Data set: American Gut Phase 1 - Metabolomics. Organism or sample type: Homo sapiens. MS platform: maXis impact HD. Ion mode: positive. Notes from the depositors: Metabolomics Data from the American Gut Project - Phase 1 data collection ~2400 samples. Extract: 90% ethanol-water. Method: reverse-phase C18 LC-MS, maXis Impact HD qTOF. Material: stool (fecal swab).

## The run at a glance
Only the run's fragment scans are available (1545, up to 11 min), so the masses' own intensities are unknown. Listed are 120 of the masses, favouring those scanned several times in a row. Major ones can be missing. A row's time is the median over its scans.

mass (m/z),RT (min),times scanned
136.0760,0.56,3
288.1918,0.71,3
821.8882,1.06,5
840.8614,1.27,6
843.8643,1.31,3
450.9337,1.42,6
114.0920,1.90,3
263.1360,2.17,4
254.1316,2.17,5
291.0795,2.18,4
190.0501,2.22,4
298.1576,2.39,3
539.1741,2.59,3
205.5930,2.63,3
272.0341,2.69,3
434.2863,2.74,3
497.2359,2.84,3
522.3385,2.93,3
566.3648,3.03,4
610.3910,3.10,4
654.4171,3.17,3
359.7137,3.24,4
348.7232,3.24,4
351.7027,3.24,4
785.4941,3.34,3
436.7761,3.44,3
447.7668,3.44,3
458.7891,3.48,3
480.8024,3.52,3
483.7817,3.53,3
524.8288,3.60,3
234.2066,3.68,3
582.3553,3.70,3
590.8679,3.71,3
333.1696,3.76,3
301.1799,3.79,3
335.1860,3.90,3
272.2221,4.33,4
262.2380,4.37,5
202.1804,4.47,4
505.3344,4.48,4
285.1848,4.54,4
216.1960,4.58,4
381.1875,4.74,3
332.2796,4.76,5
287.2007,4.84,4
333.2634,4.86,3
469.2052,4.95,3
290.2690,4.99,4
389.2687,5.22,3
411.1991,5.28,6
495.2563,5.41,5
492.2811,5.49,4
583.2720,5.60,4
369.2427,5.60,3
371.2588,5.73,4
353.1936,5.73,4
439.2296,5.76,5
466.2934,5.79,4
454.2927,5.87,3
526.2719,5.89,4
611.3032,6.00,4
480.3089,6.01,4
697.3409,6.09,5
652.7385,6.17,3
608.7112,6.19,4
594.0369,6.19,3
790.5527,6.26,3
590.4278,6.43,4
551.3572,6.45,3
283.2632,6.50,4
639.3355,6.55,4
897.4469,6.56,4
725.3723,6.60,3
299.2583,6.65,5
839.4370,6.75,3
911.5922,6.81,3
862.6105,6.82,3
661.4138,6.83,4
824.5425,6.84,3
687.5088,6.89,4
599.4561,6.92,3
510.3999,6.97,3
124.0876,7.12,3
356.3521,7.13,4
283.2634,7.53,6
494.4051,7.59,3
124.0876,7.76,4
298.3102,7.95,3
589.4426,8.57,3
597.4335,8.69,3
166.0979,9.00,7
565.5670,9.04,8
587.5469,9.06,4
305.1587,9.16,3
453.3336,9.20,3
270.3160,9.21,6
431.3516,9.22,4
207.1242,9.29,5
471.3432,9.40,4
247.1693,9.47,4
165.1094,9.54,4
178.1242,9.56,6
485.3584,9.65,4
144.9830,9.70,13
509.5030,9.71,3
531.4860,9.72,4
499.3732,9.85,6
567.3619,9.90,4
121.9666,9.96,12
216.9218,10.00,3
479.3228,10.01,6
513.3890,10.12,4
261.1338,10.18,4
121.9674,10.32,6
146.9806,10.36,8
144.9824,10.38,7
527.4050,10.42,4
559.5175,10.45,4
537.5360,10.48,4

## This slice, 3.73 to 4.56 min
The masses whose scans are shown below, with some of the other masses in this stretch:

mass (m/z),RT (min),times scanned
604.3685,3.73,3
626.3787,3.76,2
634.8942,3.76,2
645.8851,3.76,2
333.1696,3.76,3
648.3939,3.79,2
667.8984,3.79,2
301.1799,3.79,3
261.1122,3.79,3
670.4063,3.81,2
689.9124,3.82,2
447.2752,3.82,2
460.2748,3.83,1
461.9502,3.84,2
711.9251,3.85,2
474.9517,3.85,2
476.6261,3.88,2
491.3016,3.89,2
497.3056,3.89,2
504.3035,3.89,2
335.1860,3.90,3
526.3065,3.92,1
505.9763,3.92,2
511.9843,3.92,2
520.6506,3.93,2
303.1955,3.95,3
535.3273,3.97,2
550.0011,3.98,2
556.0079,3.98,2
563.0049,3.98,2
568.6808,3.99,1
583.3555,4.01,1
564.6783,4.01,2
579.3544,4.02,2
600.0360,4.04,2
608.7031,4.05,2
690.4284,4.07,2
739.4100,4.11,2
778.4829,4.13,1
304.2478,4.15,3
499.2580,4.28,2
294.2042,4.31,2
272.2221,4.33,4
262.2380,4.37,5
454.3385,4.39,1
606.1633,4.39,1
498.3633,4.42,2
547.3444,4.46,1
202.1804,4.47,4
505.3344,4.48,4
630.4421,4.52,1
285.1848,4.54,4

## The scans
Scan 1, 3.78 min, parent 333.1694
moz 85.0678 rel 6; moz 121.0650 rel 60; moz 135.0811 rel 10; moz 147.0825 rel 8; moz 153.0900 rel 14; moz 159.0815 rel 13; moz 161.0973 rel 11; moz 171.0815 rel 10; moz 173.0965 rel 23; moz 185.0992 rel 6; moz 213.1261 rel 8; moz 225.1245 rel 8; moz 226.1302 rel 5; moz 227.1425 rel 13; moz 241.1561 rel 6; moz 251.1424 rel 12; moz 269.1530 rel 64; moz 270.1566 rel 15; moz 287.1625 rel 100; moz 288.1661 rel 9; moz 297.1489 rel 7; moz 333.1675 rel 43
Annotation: Likely formula C19H24O5 ([M+H]+, ion C19H25O5+).
Fragment ions:
  333.1675 precursor
  297.1489 C19H21O3+ loss of 2 H2O
  287.1625 C18H23O3+ loss of CH2O2
  269.1530 C18H21O2+ loss of CH2O2 + H2O
  251.1424 C18H19O+
  227.1425 C16H19O+ loss of C3H6O4
  213.1261 C15H17O+ loss of C4H8O4
  173.0965 C12H13O+ loss of C7H12O4
  153.0900 C9H13O2+ loss of C10H12O3
  135.0811 C9H11O+ loss of C10H14O4
  121.0650 C8H9O+

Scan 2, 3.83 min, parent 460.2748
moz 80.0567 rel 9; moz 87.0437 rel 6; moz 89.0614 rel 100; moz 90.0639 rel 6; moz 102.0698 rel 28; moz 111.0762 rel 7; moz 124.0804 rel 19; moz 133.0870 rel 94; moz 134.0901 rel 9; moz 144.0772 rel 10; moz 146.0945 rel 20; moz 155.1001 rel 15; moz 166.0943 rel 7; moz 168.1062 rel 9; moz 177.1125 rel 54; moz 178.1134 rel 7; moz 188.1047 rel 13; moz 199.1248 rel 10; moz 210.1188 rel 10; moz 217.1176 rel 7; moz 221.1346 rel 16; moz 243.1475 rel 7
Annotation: Ion formula probably C19H42NO11+. A better scan would help confirm this.

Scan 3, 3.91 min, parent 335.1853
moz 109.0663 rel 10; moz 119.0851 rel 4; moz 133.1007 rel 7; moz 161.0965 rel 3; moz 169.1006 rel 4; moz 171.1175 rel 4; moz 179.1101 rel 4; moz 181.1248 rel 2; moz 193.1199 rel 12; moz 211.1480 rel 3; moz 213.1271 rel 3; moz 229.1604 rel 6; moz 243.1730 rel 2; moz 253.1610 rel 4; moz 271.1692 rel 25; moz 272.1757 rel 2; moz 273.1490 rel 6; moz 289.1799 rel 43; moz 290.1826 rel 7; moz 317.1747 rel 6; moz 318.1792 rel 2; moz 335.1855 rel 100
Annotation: Likely formula C19H26O5 ([M+H]+, ion C19H27O5+).
Fragment ions:
  335.1855 precursor
  317.1747 C19H25O4+ loss of H2O
  289.1799 C18H25O3+ loss of CH2O2
  273.1490 C17H21O3+ loss of C2H6O2
  271.1692 C18H23O2+ loss of CH2O2 + H2O
  243.1730 C17H23O+ loss of C2H4O4
  213.1271 C15H17O+ loss of C4H10O4
  211.1480 C16H19+ loss of C3H8O5
  171.1175 C13H15+ loss of C6H12O5
  169.1006 C13H13+ loss of C6H14O5
  161.0965 C11H13O+ loss of C8H14O4
  119.0851 C9H11+

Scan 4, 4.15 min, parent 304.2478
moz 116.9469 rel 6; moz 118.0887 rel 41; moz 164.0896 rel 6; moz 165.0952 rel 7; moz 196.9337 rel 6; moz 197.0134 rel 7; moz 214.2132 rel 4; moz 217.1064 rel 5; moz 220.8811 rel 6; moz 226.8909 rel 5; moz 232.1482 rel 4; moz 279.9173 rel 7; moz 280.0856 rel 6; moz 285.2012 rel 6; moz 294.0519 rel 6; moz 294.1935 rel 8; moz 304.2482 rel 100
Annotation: Ion formula probably C16H34NO4+. A better scan would help confirm this.

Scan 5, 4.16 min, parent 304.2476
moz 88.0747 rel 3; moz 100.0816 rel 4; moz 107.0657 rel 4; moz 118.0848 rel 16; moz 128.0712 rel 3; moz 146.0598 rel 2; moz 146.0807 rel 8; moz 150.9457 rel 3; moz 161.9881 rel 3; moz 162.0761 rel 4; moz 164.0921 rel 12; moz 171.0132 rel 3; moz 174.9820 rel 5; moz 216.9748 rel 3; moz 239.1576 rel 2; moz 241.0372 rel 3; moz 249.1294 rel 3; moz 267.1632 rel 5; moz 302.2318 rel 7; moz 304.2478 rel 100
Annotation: Ion formula probably C16H34NO4+. A better scan would help confirm this.

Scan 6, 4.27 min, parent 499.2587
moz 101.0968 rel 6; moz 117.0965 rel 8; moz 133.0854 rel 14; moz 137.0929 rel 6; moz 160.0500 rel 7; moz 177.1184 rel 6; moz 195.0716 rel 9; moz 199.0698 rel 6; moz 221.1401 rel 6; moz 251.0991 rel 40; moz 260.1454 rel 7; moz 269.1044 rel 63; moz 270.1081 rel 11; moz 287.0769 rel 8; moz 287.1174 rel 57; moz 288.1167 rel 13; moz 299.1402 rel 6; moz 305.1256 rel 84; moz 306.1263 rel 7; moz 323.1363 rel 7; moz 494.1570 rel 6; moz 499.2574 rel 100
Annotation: Low-mass fragments fit 101.0968 C6H13O+.

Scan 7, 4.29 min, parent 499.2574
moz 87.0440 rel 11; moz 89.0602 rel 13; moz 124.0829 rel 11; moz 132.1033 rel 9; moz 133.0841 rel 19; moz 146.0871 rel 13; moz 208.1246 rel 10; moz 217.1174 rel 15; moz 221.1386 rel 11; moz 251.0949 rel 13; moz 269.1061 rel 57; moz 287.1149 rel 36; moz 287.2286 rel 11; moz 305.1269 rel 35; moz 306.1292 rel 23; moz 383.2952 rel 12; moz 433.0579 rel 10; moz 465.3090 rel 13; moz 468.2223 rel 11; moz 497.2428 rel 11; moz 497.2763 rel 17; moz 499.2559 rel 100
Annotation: Low-mass fragments fit 89.0602 C4H9O2+, 87.0440 C4H7O2+.

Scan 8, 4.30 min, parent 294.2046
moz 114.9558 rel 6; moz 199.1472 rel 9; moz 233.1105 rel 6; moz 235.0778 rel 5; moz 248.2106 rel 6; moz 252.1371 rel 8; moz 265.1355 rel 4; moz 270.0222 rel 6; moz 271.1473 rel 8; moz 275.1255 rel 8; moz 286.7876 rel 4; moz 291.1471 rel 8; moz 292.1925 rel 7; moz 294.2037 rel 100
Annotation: The ion is C15H29NNaO3+. This ion alone may not settle the call.

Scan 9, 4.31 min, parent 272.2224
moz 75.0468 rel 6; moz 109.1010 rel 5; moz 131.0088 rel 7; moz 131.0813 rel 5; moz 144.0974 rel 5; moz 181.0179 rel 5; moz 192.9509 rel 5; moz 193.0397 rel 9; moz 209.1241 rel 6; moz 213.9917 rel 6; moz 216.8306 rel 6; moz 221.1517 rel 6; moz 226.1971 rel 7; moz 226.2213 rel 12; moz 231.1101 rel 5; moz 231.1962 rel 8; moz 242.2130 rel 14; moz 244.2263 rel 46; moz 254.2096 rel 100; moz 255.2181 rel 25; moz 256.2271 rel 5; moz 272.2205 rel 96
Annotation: The ion is C15H30NO3+.
Fragment ions:
  272.2205 precursor
  254.2096 C15H28NO2+ loss of H2O
  244.2263 C14H30NO2+ loss of CO
  231.1962 C13H27O3+ loss of C2H3N
  109.1010 C8H13+ loss of C7H17NO3

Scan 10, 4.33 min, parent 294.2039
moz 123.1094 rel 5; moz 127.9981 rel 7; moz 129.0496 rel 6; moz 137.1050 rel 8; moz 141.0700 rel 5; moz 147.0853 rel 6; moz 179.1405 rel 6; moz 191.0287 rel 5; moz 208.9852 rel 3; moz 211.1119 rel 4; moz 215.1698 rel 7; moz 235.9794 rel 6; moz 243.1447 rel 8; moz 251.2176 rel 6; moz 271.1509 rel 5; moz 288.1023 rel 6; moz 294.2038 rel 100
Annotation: The ion is C15H29NNaO3+. This ion alone may not settle the call.

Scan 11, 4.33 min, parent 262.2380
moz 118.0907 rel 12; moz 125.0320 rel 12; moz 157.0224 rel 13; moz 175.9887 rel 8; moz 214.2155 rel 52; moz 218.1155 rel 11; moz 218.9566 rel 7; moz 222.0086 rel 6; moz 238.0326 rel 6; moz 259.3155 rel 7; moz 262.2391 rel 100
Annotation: Ion formula probably C14H32NO3+.

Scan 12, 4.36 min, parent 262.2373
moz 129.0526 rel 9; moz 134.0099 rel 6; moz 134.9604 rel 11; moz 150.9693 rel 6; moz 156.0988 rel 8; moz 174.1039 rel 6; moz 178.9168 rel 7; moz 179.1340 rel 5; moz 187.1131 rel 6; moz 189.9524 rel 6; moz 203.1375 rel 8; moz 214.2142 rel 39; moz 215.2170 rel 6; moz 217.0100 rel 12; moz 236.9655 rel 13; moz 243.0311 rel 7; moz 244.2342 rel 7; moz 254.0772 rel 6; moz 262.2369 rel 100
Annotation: Ion formula probably C14H32NO3+. A better scan would help confirm this.

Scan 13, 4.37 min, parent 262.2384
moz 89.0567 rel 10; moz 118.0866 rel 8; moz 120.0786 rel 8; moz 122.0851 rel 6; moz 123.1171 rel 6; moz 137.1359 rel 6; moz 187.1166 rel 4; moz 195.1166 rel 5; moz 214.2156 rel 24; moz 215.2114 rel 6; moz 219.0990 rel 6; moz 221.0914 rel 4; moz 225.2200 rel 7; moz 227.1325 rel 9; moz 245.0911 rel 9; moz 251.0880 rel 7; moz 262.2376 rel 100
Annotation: Ion formula probably C14H32NO3+. A better scan would help confirm this.

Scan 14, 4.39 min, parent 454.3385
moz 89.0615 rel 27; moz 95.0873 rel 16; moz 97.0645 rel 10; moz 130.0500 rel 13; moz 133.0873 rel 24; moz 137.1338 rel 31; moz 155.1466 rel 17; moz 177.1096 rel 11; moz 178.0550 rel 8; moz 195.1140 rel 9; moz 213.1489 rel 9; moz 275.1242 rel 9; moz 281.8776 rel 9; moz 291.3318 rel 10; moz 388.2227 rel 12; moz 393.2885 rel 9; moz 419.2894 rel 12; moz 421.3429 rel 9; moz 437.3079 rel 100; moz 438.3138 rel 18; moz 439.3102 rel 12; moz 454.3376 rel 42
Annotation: Low-mass fragments fit 130.0500 C5H8NO3+.

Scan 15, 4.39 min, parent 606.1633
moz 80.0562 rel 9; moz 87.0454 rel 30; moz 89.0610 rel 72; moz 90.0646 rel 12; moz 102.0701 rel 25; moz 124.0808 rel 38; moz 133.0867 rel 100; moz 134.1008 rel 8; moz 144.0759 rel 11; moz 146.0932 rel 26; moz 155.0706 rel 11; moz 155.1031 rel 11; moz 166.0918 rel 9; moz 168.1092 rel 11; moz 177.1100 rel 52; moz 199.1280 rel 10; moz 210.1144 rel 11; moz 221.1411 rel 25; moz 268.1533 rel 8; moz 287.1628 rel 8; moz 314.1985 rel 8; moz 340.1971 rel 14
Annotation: Low-mass fragments fit 155.0706 C8H11O3+, 144.0759 C5H10N3O2+.

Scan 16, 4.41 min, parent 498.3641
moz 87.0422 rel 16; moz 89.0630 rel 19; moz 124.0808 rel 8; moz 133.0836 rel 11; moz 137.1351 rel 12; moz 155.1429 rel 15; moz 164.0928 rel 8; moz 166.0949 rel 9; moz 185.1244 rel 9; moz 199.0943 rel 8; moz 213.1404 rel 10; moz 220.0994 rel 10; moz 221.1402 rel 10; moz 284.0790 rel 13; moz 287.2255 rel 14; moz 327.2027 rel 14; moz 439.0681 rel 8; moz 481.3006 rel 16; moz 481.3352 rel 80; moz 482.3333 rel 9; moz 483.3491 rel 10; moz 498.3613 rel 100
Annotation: Losses from the precursor: NH3 to 481.3352. Low-mass fragments fit 155.1429 C10H19O+.

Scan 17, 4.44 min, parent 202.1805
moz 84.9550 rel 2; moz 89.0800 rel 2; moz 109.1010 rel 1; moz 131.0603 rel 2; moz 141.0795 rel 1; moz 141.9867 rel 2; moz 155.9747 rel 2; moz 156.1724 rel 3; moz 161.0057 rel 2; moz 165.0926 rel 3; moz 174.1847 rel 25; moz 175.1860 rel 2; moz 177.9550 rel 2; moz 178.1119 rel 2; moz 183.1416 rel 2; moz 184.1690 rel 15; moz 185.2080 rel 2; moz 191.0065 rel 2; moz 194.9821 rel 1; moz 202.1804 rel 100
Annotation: Likely formula C11H23NO2 ([M+H]+, ion C11H24NO2+). A better scan would help confirm this.
Fragment ions:
  202.1804 precursor
  184.1690 C11H22NO+ loss of H2O
  174.1847 C10H24NO+ loss of CO
  109.1010 C8H13+

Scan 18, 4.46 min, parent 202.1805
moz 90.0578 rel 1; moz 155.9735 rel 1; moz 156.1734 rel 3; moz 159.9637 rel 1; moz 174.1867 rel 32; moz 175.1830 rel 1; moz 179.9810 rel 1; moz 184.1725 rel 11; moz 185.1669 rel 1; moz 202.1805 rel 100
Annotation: The ion is C11H24NO2+. A better scan would help confirm this.

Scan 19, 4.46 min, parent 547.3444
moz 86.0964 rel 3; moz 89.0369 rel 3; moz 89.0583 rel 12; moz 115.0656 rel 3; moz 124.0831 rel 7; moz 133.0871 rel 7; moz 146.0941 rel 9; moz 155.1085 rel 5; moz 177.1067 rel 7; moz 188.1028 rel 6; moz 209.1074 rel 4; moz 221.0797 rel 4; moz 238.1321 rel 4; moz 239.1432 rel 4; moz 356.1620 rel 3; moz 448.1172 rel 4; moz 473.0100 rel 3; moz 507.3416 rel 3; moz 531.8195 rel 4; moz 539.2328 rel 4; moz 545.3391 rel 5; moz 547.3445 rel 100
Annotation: Low-mass fragments fit 86.0964 C5H12N+.

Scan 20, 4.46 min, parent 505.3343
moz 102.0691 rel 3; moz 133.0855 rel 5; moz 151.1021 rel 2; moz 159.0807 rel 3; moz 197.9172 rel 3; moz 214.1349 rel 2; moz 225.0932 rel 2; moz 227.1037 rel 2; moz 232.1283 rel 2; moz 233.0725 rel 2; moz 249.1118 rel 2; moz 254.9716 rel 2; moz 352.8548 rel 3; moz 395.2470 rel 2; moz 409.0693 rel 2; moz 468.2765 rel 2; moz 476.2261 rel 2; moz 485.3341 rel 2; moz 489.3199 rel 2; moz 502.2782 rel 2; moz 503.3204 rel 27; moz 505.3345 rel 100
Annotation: The ion is C24H50NaO9+. This ion alone may not settle the call.

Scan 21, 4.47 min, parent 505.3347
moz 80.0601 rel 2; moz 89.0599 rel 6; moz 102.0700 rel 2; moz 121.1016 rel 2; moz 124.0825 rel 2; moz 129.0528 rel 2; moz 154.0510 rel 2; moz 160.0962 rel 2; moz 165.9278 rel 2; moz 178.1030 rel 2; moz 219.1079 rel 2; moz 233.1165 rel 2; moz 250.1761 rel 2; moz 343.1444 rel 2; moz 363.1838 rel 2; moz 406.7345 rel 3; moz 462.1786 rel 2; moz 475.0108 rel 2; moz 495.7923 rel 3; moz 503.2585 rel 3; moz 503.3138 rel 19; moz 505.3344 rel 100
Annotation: Low-mass fragments fit 121.1016 C9H13+, 89.0599 C4H9O2+.

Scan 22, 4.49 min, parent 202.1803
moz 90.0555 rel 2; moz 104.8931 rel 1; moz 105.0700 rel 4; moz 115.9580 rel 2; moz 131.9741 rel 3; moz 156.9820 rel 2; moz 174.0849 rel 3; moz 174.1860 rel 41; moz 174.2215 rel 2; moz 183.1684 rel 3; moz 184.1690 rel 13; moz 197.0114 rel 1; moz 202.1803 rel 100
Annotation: The ion is C11H24NO2+. A better scan would help confirm this.

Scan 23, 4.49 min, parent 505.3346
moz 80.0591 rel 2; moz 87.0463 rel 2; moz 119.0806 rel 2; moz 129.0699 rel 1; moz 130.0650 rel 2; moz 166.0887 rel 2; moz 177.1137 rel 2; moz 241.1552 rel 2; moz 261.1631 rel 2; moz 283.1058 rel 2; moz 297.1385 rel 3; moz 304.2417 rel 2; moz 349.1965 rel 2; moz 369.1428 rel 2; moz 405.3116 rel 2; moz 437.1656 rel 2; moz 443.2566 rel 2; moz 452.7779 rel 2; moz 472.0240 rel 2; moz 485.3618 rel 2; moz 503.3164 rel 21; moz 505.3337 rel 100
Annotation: Low-mass fragments fit 130.0650 C9H8N+, 129.0699 C10H9+, 119.0806 C4H11N2O2+.

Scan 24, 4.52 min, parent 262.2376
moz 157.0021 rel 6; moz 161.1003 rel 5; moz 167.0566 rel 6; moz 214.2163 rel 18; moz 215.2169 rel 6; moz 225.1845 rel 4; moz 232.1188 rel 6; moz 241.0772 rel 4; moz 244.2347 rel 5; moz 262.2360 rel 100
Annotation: Ion formula probably C14H32NO3+.

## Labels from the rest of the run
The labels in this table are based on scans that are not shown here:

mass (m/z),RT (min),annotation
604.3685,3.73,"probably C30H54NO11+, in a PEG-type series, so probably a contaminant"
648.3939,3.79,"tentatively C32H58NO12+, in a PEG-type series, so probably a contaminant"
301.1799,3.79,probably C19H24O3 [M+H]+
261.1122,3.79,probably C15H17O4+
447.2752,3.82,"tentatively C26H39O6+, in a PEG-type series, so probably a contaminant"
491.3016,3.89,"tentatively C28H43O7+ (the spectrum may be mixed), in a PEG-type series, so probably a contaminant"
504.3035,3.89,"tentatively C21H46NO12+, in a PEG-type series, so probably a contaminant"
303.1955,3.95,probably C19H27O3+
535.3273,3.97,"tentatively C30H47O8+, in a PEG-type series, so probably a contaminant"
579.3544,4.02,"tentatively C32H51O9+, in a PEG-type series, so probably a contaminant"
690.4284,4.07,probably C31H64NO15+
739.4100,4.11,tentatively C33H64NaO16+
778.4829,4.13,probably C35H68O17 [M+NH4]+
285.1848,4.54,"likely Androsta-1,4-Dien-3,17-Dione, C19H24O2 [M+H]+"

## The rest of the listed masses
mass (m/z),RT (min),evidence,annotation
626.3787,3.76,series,"likely a PEG-type polymer or detergent, one of a series 44.026 Da apart in neutral mass"
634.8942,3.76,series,"likely a PEG-type polymer or detergent, one of a series 44.026 Da apart in neutral mass"
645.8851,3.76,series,"likely a PEG-type polymer or detergent, one of a series 44.026 Da apart in neutral mass"
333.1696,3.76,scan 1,probably C19H24O5 [M+H]+
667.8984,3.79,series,"likely a PEG-type polymer or detergent, one of a series 44.026 Da apart in neutral mass"
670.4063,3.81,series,"likely a PEG-type polymer or detergent, one of a series 44.026 Da apart in neutral mass"
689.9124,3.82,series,"likely a PEG-type polymer or detergent, one of a series 44.026 Da apart in neutral mass"
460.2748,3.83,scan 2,"tentatively C19H42NO11+, in a PEG-type series, so probably a contaminant"
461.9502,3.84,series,"likely a PEG-type polymer or detergent, one of a series 44.026 Da apart in neutral mass"
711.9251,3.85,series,"likely a PEG-type polymer or detergent, one of a series 44.026 Da apart in neutral mass"
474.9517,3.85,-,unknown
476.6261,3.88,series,"likely a PEG-type polymer or detergent, one of a series 44.026 Da apart in neutral mass"
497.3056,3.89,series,"likely a PEG-type polymer or detergent, one of a series 44.026 Da apart in neutral mass"
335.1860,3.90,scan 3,probably C19H26O5 [M+H]+
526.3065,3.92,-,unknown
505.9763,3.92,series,"likely a PEG-type polymer or detergent, one of a series 44.026 Da apart in neutral mass"
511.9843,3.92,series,"likely a PEG-type polymer or detergent, one of a series 44.026 Da apart in neutral mass"
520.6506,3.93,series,"likely a PEG-type polymer or detergent, one of a series 44.026 Da apart in neutral mass"
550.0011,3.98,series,"likely a PEG-type polymer or detergent, one of a series 44.026 Da apart in neutral mass"
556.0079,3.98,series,"likely a PEG-type polymer or detergent, one of a series 44.026 Da apart in neutral mass"
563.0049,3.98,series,"likely a PEG-type polymer or detergent, one of a series 44.026 Da apart in neutral mass"
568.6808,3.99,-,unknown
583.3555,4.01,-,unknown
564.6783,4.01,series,"likely a PEG-type polymer or detergent, one of a series 44.026 Da apart in neutral mass"
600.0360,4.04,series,"likely a PEG-type polymer or detergent, one of a series 44.026 Da apart in neutral mass"
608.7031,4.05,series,"likely a PEG-type polymer or detergent, one of a series 44.026 Da apart in neutral mass"
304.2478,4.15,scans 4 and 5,tentatively C16H34NO4+
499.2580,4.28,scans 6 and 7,unknown
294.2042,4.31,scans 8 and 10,probably C15H29NNaO3+
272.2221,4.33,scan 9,C15H30NO3+
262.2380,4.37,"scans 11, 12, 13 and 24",tentatively C14H32NO3+
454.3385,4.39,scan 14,unknown
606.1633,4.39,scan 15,unknown
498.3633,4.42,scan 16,unknown
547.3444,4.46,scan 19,unknown
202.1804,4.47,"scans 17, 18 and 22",probably C11H23NO2 [M+H]+
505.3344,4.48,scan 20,probably C24H50NaO9+
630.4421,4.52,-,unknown